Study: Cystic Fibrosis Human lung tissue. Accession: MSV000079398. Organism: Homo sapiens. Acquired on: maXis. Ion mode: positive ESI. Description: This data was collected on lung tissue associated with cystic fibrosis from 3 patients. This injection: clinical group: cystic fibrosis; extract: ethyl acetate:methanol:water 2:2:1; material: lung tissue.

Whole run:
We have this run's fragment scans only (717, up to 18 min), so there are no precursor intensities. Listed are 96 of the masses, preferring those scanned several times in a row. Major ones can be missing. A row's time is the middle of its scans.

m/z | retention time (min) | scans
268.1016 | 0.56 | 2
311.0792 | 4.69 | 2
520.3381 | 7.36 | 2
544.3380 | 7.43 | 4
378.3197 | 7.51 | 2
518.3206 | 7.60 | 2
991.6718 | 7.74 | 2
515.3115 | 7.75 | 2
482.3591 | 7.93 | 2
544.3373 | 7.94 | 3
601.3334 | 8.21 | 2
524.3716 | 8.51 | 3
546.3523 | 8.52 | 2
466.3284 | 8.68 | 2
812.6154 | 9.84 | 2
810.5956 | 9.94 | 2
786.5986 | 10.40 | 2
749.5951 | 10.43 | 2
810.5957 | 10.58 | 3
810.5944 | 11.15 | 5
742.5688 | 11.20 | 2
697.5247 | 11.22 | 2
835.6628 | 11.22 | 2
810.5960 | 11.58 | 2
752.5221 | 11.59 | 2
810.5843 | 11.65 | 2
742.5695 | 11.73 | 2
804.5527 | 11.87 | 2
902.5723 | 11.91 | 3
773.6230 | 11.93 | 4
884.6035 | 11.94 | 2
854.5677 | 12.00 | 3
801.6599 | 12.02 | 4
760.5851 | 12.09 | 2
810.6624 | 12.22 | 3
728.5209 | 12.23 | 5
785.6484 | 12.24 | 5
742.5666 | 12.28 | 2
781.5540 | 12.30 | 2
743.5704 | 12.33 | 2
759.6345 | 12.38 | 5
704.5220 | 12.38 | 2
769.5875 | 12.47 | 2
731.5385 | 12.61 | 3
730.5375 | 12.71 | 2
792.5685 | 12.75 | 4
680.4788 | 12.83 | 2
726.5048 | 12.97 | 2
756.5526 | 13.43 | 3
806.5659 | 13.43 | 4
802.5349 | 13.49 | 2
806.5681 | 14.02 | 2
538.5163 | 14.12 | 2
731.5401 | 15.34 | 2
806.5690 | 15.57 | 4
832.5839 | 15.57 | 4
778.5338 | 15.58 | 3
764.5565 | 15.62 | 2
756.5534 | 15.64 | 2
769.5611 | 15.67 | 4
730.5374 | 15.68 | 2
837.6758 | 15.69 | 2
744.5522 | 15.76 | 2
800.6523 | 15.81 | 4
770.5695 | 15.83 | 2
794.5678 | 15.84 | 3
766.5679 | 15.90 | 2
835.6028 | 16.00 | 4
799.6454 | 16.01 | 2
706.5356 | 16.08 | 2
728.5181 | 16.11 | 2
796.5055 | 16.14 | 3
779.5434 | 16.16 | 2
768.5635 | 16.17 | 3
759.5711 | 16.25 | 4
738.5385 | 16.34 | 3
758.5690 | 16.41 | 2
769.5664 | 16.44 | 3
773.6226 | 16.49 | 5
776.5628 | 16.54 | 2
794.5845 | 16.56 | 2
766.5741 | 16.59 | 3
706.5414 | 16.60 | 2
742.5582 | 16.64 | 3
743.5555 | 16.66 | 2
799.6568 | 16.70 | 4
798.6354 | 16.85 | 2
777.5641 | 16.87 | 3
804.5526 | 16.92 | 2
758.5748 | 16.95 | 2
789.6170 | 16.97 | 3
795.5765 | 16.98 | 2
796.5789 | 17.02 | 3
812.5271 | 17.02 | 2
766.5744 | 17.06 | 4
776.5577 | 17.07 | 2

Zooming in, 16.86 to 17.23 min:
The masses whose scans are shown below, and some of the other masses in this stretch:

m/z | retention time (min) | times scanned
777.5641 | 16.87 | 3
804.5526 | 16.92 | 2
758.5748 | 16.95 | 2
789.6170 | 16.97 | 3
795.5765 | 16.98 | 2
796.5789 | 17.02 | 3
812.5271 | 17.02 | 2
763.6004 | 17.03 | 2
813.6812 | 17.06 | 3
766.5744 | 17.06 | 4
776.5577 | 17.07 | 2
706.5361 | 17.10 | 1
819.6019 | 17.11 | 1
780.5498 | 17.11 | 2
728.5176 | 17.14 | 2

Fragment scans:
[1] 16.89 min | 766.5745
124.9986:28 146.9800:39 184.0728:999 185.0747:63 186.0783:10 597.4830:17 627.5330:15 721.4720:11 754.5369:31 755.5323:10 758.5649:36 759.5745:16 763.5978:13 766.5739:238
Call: Tentative composition C44H81NO7P+. (p = 0.87)

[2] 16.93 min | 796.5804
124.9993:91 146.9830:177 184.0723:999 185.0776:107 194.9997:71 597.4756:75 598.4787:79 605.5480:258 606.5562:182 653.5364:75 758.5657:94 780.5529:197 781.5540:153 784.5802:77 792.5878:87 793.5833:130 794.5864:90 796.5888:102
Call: C45H83NO8P+; most likely C45H82NO8P as [M+H]+. No structure assigned. (p = 0.78).
Peak formulas, by exact mass:
780.5529 = C44H79NO8P+ (CH4 lost)
758.5657 = C42H81NO8P+ (C3H2 lost)
605.5480 = C39H73O4+

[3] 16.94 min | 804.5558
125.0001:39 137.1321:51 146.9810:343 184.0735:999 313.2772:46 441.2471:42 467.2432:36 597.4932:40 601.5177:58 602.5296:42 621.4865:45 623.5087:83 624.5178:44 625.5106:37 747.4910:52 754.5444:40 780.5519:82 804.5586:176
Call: Probably PC 38:7, C46H78NO8P, as [M+H]+. (p = 0.88).
Peak formulas, by exact mass:
804.5586 = C46H79NO8P+ precursor
747.4910 = C43H72O8P+ (C3H7N lost)
601.5177 = C39H69O4+
137.1321 = C10H17+

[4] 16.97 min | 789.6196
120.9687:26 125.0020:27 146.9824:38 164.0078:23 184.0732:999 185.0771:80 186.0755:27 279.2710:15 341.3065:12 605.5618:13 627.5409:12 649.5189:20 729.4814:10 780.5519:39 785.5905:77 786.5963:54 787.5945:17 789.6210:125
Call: A weak lead: PC 36:1, C44H86NO8P, [M+H]+. The selected precursor is its M+1 isotope peak. (p = 0.56)

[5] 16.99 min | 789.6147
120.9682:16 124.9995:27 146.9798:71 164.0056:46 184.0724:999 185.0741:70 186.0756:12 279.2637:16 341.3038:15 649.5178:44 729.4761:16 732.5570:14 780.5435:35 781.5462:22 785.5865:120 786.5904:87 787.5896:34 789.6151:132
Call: A weak lead: PC 36:1, C44H86NO8P, [M+H]+. The selected precursor is its M+1 isotope peak. (p = 0.69)

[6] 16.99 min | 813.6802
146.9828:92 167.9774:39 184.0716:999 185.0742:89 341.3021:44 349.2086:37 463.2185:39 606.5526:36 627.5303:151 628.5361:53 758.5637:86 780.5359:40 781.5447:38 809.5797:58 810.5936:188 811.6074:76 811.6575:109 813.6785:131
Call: C47H94N2O6P+; most likely C47H93N2O6P as [M+H]+. No structure assigned. (p = 0.89).
Peak formulas, by exact mass:
813.6785 = C47H94N2O6P+ precursor
341.3021 = C21H41O3+

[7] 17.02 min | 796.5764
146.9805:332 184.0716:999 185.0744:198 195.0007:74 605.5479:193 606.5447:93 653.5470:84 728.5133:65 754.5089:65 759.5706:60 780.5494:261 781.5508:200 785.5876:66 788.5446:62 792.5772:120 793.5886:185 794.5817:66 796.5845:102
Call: Tentative composition C45H83NO8P+.
Peak formulas, by exact mass:
780.5494 = C44H79NO8P+ (CH4 lost)
606.5447 = C38H72NO4+
605.5479 = C39H73O4+

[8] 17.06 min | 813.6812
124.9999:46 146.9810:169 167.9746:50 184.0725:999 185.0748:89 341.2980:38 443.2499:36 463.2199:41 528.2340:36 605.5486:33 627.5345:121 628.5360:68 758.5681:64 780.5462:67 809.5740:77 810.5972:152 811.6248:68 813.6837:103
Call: C47H94N2O6P+; most likely C47H93N2O6P as [M+H]+. No structure assigned. (p = 0.87)

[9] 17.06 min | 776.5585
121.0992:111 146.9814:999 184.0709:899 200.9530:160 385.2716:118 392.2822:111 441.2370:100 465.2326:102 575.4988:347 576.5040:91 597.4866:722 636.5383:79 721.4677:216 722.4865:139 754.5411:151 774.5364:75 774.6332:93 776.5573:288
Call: Tentative composition C45H79NO7P+. This scan alone may not settle the call.

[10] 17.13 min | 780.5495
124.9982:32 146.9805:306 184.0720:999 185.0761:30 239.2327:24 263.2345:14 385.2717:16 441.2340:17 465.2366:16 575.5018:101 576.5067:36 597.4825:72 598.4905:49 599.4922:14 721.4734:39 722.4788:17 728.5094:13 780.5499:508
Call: Tentative composition C42H80NNaO8P+. (p = 0.62)

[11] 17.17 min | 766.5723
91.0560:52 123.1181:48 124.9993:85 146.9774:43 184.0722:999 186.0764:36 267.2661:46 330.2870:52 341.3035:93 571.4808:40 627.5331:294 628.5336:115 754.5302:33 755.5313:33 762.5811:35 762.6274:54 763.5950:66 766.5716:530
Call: Tentative composition C44H81NO7P+. (p = 0.89).
Peak formulas, by exact mass:
766.5716 = C44H81NO7P+ precursor
627.5331 = C41H71O4+
341.3035 = C21H41O3+
267.2661 = C18H35O+

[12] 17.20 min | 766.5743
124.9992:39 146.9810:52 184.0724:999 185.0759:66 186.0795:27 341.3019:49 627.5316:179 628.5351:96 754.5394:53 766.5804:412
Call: Tentative composition C44H81NO7P+. (p = 0.87).
Peak formulas, by exact mass:
766.5804 = C44H81NO7P+ precursor
627.5316 = C41H71O4+
341.3019 = C21H41O3+

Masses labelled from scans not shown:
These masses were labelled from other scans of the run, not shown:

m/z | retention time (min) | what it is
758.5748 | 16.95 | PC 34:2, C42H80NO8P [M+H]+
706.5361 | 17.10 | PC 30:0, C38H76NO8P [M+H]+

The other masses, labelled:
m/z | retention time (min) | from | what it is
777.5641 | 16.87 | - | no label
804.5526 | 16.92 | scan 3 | likely PC 38:7, C46H78NO8P [M+H]+
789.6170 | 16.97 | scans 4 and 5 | perhaps an isotope peak of C44H87NO8P+
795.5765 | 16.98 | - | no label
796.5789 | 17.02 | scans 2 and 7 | probably C45H82NO8P [M+H]+
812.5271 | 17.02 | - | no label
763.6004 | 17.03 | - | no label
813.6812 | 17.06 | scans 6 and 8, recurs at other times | probably C47H93N2O6P [M+H]+ (perhaps background, or a peak's tail)
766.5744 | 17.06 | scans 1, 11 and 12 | tentatively C44H81NO7P+
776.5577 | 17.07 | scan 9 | tentatively C45H79NO7P+
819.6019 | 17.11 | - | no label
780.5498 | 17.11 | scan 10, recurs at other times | tentatively C42H80NNaO8P+ (perhaps background, or a peak's tail)
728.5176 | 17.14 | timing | probably [M+Na]+ of the molecule that gives 706.5361 (PC 30:0)

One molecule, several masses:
- At 17.10 min, 2 masses probably come from one molecule, PC 30:0 (C38H76NO8P): 706.5361 [M+H]+ and 728.5176 [M+Na]+.